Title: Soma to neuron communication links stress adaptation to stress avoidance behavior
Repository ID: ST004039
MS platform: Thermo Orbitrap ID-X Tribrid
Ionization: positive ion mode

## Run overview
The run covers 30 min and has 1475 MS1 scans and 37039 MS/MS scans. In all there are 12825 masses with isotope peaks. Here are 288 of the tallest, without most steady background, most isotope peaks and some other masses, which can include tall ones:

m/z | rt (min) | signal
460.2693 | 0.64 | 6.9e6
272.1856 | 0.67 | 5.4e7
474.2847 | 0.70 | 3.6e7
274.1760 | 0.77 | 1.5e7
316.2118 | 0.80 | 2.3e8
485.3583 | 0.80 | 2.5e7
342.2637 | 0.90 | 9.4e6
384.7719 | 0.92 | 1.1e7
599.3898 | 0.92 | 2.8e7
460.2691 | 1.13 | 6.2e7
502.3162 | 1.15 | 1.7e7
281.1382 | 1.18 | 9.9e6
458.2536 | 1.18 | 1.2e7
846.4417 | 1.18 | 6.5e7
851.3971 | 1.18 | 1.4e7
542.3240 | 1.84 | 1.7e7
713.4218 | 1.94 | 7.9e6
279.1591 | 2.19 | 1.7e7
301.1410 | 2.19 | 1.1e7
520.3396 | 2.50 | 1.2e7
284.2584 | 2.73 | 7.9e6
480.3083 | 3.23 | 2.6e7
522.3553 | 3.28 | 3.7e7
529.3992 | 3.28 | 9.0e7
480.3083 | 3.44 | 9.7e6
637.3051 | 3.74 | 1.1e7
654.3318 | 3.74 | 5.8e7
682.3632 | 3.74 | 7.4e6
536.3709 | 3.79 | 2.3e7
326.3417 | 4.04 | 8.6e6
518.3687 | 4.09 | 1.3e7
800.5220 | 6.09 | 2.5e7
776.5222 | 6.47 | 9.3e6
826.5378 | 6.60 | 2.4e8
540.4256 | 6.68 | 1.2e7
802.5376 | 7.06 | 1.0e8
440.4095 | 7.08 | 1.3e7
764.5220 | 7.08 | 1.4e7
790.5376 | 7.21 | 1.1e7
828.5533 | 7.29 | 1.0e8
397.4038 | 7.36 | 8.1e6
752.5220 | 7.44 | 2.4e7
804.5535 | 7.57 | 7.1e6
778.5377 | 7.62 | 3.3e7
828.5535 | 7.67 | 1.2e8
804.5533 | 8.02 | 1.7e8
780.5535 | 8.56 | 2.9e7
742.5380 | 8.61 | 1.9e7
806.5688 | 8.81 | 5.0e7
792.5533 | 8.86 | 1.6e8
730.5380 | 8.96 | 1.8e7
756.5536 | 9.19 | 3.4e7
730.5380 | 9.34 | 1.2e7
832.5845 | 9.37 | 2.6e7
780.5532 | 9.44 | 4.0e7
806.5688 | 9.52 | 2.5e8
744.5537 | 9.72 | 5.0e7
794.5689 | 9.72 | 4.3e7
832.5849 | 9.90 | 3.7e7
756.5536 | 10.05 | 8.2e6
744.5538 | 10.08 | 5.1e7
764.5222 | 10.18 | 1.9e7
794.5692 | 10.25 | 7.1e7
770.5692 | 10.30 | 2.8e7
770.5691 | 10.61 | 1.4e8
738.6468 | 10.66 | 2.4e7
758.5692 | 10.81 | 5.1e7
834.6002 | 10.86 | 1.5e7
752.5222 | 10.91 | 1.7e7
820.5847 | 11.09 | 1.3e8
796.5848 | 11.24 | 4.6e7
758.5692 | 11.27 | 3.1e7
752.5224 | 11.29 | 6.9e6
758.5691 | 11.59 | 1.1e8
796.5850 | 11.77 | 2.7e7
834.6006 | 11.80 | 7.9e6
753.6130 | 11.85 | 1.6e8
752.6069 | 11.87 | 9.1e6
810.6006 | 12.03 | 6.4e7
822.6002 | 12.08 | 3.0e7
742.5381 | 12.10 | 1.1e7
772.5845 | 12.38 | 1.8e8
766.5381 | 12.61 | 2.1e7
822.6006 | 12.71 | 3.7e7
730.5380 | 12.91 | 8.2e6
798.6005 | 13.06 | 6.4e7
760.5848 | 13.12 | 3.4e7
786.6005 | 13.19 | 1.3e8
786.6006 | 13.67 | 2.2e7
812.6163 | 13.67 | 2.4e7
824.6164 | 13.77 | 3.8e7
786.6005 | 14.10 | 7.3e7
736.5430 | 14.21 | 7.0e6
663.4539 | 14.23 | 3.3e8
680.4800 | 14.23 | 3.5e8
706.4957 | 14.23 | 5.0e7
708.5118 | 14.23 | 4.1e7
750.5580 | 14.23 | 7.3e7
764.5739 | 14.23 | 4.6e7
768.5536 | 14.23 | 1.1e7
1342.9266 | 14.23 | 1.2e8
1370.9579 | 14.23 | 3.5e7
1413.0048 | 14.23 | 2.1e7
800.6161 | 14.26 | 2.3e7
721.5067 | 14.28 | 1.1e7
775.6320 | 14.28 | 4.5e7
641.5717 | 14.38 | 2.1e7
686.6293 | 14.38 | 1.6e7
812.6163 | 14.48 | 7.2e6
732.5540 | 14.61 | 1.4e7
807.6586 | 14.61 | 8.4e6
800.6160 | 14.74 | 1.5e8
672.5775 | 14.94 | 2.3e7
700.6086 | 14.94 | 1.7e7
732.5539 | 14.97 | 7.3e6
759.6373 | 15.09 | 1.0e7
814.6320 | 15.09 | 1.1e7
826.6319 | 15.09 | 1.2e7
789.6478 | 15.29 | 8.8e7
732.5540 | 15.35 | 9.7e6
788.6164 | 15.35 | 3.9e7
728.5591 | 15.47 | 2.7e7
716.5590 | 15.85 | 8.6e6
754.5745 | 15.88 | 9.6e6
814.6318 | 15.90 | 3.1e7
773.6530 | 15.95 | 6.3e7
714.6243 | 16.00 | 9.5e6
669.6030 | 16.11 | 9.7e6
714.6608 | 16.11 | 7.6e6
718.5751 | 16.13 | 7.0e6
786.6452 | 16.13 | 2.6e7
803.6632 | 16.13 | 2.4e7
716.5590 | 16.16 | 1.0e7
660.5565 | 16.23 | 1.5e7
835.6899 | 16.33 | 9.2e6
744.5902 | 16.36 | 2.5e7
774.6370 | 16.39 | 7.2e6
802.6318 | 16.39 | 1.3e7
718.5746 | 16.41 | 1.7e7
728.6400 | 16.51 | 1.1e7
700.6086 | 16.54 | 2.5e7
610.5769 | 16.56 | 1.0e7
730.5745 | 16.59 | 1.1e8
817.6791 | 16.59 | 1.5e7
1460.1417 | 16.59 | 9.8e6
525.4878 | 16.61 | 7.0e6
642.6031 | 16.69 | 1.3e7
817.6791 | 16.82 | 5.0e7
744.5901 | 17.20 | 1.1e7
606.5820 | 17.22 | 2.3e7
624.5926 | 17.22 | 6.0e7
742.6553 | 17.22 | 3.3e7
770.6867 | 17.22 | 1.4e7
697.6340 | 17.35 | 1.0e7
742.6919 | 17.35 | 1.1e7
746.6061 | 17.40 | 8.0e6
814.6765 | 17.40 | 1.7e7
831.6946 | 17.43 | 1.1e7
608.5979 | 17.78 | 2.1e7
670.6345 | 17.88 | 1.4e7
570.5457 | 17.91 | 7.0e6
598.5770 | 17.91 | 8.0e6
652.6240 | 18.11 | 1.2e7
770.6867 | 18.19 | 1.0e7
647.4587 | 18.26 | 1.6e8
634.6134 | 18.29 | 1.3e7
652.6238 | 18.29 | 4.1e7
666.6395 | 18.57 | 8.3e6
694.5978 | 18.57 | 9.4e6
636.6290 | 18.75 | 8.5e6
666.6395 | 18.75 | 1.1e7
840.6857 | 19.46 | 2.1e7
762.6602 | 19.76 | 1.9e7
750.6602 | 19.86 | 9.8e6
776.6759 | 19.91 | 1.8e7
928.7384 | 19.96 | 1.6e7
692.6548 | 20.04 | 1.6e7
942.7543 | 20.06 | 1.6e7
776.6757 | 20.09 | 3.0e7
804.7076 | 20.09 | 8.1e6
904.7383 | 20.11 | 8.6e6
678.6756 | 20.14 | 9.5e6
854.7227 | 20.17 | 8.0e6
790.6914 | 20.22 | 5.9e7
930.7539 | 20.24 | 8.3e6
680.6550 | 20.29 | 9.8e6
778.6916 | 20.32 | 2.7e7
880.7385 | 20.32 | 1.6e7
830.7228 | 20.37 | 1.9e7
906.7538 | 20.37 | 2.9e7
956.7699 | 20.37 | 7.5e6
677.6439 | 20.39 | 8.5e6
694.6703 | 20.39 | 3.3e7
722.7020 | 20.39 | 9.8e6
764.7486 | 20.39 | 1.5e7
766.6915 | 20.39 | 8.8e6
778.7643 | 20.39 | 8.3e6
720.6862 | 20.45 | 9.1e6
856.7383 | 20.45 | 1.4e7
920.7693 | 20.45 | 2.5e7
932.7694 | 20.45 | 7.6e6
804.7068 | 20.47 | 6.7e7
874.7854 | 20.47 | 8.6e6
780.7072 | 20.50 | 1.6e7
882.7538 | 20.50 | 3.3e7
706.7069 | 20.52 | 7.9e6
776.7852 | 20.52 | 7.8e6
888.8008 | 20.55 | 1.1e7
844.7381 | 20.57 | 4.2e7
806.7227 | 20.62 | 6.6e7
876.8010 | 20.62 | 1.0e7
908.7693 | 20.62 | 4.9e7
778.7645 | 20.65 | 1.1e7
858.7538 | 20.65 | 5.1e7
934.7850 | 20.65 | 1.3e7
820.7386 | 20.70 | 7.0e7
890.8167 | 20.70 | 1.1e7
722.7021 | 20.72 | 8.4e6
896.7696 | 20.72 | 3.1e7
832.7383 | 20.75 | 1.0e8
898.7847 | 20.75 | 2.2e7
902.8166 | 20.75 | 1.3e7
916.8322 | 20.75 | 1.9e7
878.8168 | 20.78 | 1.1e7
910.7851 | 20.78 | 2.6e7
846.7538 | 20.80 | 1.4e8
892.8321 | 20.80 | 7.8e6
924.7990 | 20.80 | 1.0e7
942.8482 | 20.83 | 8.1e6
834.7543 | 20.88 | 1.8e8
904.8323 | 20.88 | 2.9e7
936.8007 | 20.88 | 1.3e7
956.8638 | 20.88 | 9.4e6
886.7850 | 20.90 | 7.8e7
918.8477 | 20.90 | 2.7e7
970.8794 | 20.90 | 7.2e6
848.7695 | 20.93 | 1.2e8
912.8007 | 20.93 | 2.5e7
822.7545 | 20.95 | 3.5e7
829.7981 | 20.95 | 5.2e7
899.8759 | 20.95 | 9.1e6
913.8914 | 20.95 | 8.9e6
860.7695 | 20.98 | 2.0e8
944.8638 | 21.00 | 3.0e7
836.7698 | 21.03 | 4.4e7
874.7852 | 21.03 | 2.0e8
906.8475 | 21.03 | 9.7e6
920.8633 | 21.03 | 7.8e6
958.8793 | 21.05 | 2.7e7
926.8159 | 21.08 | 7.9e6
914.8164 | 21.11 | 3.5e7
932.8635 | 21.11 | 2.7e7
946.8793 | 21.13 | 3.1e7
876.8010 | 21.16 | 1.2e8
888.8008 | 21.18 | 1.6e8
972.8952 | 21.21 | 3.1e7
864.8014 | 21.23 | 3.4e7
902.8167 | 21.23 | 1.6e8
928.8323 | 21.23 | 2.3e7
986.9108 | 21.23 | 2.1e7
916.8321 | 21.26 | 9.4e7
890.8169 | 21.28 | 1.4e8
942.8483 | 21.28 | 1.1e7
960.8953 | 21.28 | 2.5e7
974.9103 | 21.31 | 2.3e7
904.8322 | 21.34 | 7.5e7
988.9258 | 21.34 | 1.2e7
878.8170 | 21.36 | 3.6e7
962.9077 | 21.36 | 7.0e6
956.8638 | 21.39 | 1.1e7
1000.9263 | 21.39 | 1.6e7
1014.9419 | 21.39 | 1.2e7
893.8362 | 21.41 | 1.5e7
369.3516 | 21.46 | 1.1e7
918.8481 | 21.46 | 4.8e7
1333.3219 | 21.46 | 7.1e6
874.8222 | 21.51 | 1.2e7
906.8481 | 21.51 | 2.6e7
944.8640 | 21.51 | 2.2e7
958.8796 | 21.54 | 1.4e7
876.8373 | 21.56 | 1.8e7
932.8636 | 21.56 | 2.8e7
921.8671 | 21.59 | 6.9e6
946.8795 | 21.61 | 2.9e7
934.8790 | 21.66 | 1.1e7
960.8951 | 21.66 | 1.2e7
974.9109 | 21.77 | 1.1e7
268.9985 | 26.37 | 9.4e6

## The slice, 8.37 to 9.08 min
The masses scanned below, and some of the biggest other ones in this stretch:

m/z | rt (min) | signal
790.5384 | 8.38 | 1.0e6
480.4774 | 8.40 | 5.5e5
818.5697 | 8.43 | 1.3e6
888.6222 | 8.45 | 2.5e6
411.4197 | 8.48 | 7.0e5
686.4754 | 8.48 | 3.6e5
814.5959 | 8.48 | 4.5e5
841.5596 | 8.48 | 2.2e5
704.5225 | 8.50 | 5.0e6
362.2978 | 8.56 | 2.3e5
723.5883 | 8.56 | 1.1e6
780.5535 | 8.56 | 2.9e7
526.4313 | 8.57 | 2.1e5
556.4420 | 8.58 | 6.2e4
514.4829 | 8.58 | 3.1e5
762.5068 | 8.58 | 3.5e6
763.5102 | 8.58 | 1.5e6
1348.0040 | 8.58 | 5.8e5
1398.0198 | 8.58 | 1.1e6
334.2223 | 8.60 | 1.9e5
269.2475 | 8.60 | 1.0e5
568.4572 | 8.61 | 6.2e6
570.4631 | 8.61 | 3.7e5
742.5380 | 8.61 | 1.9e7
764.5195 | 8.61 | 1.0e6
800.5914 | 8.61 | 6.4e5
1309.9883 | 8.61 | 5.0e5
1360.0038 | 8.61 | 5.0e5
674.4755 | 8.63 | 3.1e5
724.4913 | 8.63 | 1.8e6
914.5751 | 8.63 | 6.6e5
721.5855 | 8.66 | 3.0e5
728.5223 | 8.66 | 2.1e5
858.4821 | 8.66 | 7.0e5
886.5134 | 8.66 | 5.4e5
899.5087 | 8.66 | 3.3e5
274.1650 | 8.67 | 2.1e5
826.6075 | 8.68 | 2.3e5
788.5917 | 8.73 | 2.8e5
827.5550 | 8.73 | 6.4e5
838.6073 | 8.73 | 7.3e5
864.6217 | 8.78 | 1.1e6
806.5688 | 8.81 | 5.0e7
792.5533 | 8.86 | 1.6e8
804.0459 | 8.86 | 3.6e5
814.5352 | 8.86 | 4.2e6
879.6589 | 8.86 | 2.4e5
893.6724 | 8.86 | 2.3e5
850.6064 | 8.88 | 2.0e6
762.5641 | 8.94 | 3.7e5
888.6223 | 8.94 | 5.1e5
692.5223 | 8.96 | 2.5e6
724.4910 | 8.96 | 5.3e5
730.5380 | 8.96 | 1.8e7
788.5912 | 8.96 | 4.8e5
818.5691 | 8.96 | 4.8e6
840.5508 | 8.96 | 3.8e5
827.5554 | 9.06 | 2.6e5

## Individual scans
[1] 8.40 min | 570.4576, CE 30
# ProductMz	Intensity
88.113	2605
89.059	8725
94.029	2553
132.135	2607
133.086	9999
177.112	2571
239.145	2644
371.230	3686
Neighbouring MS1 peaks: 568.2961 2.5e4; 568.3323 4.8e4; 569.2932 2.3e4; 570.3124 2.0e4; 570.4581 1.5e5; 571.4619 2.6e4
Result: Composition C29H64NO9+; not identified further. (p = 0.97). Class: Organooxygen compounds.
Peak assignments: 89.059: C4H9O2+; 133.086: C6H13O3+; 177.112: C8H17O4+

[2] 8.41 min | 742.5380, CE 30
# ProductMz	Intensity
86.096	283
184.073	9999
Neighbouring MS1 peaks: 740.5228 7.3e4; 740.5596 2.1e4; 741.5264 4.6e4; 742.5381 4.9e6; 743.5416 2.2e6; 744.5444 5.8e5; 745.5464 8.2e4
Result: Ion C41H77NO8P+, likely [M+H]+ of C41H76NO8P; structure open. (p = 0.98). Class: Glycerophospholipids.
Peak assignments: 184.073: C5H15NO4P+

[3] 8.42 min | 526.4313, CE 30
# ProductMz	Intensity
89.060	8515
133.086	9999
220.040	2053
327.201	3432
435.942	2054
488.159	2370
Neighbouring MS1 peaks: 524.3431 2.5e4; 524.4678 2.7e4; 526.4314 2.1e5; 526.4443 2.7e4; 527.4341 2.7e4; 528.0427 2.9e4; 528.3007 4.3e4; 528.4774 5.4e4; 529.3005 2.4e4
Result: Ion C27H60NO8+, likely [M+NH4]+ of C27H56O8; structure open. (p = 0.96). Class: Organooxygen compounds.
Peak assignments: 327.201: C14H31O8+ (C13H29N lost)

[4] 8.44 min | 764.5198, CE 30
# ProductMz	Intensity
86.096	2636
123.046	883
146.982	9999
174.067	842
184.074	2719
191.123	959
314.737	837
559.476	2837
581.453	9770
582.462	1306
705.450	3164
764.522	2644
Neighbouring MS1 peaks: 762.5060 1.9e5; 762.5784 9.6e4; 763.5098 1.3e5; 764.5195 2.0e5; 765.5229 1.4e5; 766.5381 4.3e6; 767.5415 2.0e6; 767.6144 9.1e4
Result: Elutes with scan 2, and the two masses fit one molecule, C41H76NO8P, as [M+H]+ there and [M+Na]+ here. The ion is then C41H76NNaO8P+.
Peak assignments: 86.096: C5H12N+; 146.982: C2H5NaO4P+; 582.462: C32H66NNaO4P+ (C9H10O4 lost); 764.522: C41H76NNaO8P+ (precursor)

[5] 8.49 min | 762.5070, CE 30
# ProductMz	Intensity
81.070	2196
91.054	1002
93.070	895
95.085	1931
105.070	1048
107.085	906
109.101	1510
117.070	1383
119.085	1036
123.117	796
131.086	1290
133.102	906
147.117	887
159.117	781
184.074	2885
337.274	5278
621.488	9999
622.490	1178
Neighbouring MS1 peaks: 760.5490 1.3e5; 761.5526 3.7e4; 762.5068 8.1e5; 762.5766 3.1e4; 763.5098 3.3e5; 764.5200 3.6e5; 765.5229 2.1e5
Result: Composition C43H73NO8P+; not identified further. (p = 1.00). Class: Glycerophospholipids.
Peak assignments: 81.070: C6H9+; 91.054: C7H7+; 93.070: C7H9+; 95.085: C7H11+; 105.070: C8H9+; 107.085: C8H11+; 109.101: C8H13+; 117.070: C9H9+; 119.085: C9H11+; 123.117: C9H15+; 131.086: C10H11+; 133.102: C10H13+; 147.117: C11H15+; 159.117: C12H15+; 184.074: C5H15NO4P+; 337.274: C21H37O3+; 621.488: C41H65O4+ (C2H8NO4P lost)

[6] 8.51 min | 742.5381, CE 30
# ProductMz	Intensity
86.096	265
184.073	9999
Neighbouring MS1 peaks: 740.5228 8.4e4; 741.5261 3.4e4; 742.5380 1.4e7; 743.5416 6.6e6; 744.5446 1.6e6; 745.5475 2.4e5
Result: Ion C41H77NO8P+, likely [M+H]+ of C41H76NO8P; structure open. (p = 0.98). Class: Glycerophospholipids.
Peak assignments: 184.073: C5H15NO4P+

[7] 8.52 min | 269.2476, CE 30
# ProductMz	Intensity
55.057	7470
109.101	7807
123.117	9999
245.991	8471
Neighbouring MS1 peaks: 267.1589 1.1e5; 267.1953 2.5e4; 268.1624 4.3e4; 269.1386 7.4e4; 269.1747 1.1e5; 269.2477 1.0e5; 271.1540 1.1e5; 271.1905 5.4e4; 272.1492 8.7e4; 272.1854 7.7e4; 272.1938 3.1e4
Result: Composition C17H33O2+; not identified further. (p = 0.96).
Ranked candidates for C17H32O2 [M+H]+: 17% CC1CC(CC2CC(C)C(O)C(C)C2)CC(C)C1O; 11% CC1(O)CCC(C(C)(C)C2CCC(C)(O)CC2)CC1; 7% CC1CC(C)(C)CC2(C1)OCC(C)(C)C(C(C)C)O2; 6% 2,6-dimethyl-9,9-di(propan-2-yloxy)nona-2,6-diene, CC(C)=CCCC(C)=CCC(OC(C)C)OC(C)C; 59% none of these
Peak assignments: 109.101: C8H13+ (C9H20O2 lost); 123.117: C9H15+ (C8H18O2 lost)

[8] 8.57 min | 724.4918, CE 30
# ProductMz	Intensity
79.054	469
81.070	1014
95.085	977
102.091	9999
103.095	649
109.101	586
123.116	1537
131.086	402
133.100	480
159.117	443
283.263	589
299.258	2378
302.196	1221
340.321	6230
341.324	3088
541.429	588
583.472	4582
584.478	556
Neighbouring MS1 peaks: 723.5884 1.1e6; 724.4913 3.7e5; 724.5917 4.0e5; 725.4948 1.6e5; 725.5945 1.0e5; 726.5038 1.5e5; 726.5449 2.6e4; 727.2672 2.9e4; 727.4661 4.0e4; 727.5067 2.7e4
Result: Ion C40H71NO8P+, likely [M+H]+ of C40H70NO8P; structure open. (p = 0.94). Class: Glycerophospholipids.
Peak assignments: 79.054: C6H7+; 81.070: C6H9+; 95.085: C7H11+; 102.091: C5H12NO+; 109.101: C8H13+; 123.116: C9H15+; 131.086: C10H11+; 133.100: C10H13+; 159.117: C12H15+; 283.263: C18H35O2+; 299.258: C18H35O3+; 302.196: C15H28NO5+; 340.321: C21H42NO2+; 583.472: C38H63O4+ (C2H8NO4P lost)

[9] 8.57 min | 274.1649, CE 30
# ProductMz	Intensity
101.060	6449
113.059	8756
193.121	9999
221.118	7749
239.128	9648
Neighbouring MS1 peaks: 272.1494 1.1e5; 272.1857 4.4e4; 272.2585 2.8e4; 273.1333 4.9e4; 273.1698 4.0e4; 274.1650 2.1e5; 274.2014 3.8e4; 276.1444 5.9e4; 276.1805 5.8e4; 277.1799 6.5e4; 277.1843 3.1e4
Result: Ion C13H24NO5+, likely [M+NH4]+ of C13H20O5; structure open. (p = 0.97).
Peak assignments: 101.060: C5H9O2+ (C8H15NO3 lost); 113.059: C6H9O2+ (C7H15NO3 lost); 193.121: C12H17O2+; 221.118: C13H17O3+ (2 H2O + NH3 lost); 239.128: C13H19O4+ (H2O + NH3 lost)

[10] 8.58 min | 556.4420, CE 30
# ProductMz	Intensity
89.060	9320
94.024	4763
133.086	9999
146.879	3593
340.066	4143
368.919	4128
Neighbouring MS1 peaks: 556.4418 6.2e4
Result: Ion C28H62NO9+, likely [M+NH4]+ of C28H58O9; structure open. (p = 0.92). Class: Organooxygen compounds.
Ranked candidates for C28H58O9 [M+NH4]+: 46% Octaethylene glycol monododecyl ether, CCCCCCCCCCCCOCCOCCOCCOCCOCCOCCOCCOCCO; 13% CCCCCCOCCOCCOCCOCCOCCOCCOCCOCCOCCCCCC; 11% CCCCCCCOCCOCCOCCOCCOCCOCCOCCOCCOCCCCC; 30% none of these
Peak assignments: 89.060: C4H9O2+; 133.086: C6H13O3+

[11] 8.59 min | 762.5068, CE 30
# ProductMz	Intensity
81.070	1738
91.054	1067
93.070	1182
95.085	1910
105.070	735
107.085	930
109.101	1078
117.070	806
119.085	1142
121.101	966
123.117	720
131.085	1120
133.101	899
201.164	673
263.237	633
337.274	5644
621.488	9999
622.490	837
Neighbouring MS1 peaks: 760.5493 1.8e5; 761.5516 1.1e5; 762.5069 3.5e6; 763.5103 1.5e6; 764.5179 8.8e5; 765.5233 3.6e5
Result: [M+H]+ of PE 38:7, C43H72NO8P (rule-based lipid annotation). Only the total of carbons and double bonds is known.
Peak assignments: 81.070: C6H9+; 91.054: C7H7+; 93.070: C7H9+; 95.085: C7H11+; 105.070: C8H9+; 107.085: C8H11+; 109.101: C8H13+; 117.070: C9H9+; 119.085: C9H11+; 121.101: C9H13+; 123.117: C9H15+; 131.085: C10H11+; 133.101: C10H13+; 201.164: C15H21+; 263.237: C18H31O+; 337.274: C21H37O3+; 621.488: C41H65O4+ (C2H8NO4P lost)

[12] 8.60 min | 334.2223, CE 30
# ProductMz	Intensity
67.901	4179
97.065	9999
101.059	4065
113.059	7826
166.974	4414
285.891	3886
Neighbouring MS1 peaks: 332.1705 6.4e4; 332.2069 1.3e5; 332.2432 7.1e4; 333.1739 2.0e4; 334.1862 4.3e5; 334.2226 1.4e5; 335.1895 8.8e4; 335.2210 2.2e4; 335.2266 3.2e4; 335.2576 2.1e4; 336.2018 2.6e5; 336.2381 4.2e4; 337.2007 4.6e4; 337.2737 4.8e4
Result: Composition C16H32NO6+; not identified further. (p = 0.95).
Peak assignments: 97.065: C6H9O+; 101.059: C5H9O2+; 113.059: C6H9O2+

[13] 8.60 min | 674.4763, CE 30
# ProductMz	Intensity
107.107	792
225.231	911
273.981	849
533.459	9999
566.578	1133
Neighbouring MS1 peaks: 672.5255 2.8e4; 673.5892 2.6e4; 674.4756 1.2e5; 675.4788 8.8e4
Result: phosphatidylethanolamine; PE 31:2; C36H68NO8P; [M+H]+.

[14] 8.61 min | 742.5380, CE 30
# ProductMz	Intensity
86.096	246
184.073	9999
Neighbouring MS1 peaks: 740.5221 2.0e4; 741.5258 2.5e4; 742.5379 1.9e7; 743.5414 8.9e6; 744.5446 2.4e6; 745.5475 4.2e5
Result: Ion C41H77NO8P+, likely [M+H]+ of C41H76NO8P; structure open. (p = 0.98). Class: Glycerophospholipids.
Peak assignments: 184.073: C5H15NO4P+

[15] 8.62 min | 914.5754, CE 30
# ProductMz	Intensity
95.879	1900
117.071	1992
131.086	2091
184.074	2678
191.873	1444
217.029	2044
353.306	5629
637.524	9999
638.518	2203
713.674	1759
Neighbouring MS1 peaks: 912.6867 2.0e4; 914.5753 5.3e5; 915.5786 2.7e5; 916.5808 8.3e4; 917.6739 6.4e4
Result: Composition C48H85NO13P+; not identified further. (p = 0.99). Class: Glycerophospholipids.
Peak assignments: 117.071: C9H9+; 184.074: C5H15NO4P+; 353.306: C25H39N+•; 637.524: C35H73O9+; 638.518: C34H72NO9+

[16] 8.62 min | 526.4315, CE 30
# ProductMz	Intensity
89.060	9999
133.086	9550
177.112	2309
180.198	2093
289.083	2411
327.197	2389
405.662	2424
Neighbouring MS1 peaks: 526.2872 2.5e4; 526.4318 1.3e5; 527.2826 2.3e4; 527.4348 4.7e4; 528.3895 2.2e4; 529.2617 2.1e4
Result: Ion C27H60NO8+, likely [M+NH4]+ of C27H56O8; structure open. (p = 0.95). Class: Organooxygen compounds.
Ranked candidates for C27H56O8 [M+NH4]+: 19% CCCCCCCCCCCCCOCCOCCOCCOCCOCCOCCOCCO; 10% CCCCCCCCCCCC(C)OCCOCCOCCOCCOCCOCCOCCO (in silico); 71% none of these

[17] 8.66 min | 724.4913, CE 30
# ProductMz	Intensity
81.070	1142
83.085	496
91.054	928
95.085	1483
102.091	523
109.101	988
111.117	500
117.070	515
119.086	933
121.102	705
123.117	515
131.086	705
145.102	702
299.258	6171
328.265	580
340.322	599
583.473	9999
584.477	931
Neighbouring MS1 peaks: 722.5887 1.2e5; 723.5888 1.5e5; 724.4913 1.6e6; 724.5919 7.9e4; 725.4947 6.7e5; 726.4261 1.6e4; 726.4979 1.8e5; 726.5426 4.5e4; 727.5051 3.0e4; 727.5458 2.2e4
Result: [M+H]+ of PE 35:5, C40H70NO8P (rule-based lipid annotation).
Peak assignments: 81.070: C6H9+; 83.085: C6H11+; 91.054: C7H7+; 95.085: C7H11+; 102.091: C5H12NO+; 109.101: C8H13+; 111.117: C8H15+; 117.070: C9H9+; 119.086: C9H11+; 121.102: C9H13+; 123.117: C9H15+; 131.086: C10H11+; 145.102: C11H13+; 299.258: C18H35O3+; 583.473: C38H63O4+ (C2H8NO4P lost)

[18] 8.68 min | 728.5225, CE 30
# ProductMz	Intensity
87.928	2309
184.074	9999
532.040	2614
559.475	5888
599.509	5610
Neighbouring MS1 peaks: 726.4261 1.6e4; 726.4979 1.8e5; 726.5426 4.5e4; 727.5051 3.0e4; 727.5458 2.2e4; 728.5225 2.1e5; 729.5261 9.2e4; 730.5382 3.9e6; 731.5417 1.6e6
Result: phosphatidylcholine; PC 32:3; C40H74NO8P; [M+H]+.
Peak assignments: 559.475: C39H61NO+•

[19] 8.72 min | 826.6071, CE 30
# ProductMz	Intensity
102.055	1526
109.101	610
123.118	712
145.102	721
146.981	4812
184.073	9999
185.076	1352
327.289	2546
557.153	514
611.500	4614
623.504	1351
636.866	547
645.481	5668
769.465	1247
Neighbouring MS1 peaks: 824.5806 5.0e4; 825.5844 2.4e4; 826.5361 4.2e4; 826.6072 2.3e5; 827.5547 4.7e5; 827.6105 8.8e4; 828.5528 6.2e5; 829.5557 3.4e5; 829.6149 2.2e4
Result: Low-mass fragments fit 109.101 C8H13+, 102.055 C4H8NO2+.

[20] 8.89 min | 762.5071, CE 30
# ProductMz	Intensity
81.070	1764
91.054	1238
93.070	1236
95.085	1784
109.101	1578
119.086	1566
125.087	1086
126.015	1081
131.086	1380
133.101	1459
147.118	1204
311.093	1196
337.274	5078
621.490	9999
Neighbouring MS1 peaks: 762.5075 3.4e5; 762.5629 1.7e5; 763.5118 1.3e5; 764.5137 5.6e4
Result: Lipid: PE 38:7 (C43H72NO8P, [M+H]+).
Peak assignments: 81.070: C6H9+; 91.054: C7H7+; 93.070: C7H9+; 95.085: C7H11+; 109.101: C8H13+; 119.086: C9H11+; 131.086: C10H11+; 133.101: C10H13+; 337.274: C21H37O3+

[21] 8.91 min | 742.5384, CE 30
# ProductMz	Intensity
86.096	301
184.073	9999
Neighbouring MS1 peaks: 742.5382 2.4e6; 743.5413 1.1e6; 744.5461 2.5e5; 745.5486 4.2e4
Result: Ion C41H77NO8P+, likely [M+H]+ of C41H76NO8P; structure open. (p = 0.98). Class: Glycerophospholipids.
Peak assignments: 184.073: C5H15NO4P+

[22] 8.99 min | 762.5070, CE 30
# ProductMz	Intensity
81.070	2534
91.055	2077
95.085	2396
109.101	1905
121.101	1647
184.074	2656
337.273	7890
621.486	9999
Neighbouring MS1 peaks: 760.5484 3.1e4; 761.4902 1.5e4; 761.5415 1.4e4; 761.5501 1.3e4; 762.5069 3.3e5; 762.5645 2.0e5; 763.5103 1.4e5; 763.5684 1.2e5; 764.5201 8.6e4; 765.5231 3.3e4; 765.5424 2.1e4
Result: Composition C43H73NO8P+; not identified further. (p = 0.99). Class: Glycerophospholipids.
Peak assignments: 81.070: C6H9+; 91.055: C7H7+; 95.085: C7H11+; 109.101: C8H13+; 121.101: C9H13+; 184.074: C5H15NO4P+; 337.273: C21H37O3+; 621.486: C41H65O4+ (C2H8NO4P lost)

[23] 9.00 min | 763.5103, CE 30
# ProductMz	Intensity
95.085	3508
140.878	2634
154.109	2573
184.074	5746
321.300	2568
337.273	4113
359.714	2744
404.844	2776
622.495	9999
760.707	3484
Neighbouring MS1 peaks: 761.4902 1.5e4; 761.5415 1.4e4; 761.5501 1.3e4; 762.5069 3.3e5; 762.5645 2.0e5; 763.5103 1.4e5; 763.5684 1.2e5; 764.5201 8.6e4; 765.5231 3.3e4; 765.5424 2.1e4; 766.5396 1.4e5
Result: Ion formula probably C43H73NO8P+. (p = 0.90) Class: Glycerophospholipids. What was isolated is the M+1 isotope of that ion.

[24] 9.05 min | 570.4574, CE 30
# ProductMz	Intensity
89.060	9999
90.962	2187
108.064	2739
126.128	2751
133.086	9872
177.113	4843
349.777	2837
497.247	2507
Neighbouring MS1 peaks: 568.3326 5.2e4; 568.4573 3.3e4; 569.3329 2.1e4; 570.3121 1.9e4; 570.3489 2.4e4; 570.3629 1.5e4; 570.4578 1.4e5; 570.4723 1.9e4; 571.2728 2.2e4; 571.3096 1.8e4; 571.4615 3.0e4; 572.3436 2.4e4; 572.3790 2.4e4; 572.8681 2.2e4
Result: Ion formula probably C29H64NO9+. A better scan would help confirm this. (p = 0.70).
Peak assignments: 89.060: C4H9O2+; 133.086: C6H13O3+

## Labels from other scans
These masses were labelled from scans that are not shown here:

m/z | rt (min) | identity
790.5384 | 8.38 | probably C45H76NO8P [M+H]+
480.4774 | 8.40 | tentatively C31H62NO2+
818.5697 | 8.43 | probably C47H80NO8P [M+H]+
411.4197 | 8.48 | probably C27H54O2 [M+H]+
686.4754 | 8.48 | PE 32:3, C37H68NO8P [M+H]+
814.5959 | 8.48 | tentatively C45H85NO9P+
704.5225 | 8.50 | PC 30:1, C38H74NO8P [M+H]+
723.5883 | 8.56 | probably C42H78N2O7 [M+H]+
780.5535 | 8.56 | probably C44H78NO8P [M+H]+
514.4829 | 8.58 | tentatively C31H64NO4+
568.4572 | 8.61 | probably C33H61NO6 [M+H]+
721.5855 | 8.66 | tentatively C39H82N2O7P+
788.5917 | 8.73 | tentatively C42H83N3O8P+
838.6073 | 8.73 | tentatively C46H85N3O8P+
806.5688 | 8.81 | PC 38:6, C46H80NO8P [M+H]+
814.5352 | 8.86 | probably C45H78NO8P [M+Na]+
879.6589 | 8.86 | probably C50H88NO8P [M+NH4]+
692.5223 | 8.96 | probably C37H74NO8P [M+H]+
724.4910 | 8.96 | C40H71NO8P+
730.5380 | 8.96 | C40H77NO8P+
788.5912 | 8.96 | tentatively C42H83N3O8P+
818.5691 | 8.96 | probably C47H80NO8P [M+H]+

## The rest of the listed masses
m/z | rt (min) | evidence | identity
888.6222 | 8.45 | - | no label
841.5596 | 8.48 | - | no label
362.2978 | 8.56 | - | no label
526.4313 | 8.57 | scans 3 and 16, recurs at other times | probably C27H56O8 [M+NH4]+ (perhaps background, or a peak's tail)
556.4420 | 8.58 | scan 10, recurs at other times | probably C28H58O9 [M+NH4]+ (perhaps background, or a peak's tail)
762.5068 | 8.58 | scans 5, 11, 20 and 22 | PE 38:7, C43H72NO8P [M+H]+
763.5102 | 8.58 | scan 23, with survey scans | probably an isotope peak of 762.5068
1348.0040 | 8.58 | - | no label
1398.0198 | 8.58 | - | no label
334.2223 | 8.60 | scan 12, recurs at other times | C16H32NO6+ (perhaps background, or a peak's tail)
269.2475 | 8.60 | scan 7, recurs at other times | C17H33O2+ (perhaps background, or a peak's tail)
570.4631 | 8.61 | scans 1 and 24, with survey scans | probably an isotope peak of 568.4572, and not the ion that its scan alone suggests
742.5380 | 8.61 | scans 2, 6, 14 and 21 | probably C41H76NO8P [M+H]+
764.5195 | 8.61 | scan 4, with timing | probably [M+Na]+ of the molecule that gives 742.5380 (C41H76NO8P)
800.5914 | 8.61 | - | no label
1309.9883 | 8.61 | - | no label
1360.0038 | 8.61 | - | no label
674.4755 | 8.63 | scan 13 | PE 31:2, C36H68NO8P [M+H]+
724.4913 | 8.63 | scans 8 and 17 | PE 35:5, C40H70NO8P [M+H]+
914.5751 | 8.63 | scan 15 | C48H85NO13P+
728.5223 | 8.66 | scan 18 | PC 32:3, C40H74NO8P [M+H]+
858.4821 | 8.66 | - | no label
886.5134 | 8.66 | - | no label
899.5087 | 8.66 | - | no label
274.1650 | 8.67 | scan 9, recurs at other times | probably C13H20O5 [M+NH4]+ (perhaps background, or a peak's tail)
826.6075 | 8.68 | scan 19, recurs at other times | no label (perhaps background, or a peak's tail)
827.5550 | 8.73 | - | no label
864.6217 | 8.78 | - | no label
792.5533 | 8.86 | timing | probably [M+H]+ of the molecule that gives 814.5352 (C45H78NO8P)
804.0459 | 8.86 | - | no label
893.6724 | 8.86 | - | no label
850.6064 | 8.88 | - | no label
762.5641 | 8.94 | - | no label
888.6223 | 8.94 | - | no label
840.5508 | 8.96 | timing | probably [M+Na]+ of the molecule that gives 818.5691 (C47H80NO8P)
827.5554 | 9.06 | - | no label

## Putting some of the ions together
- At 8.61 min, 2 masses probably come from one molecule, C41H76NO8P: 742.5380 [M+H]+ and 764.5195 [M+Na]+.
- At 8.86 min, 2 masses probably come from one molecule, C45H78NO8P: 814.5352 [M+Na]+ and 792.5533 [M+H]+.
- At 8.96 min, 2 masses probably come from one molecule, C47H80NO8P: 818.5691 [M+H]+ and 840.5508 [M+Na]+.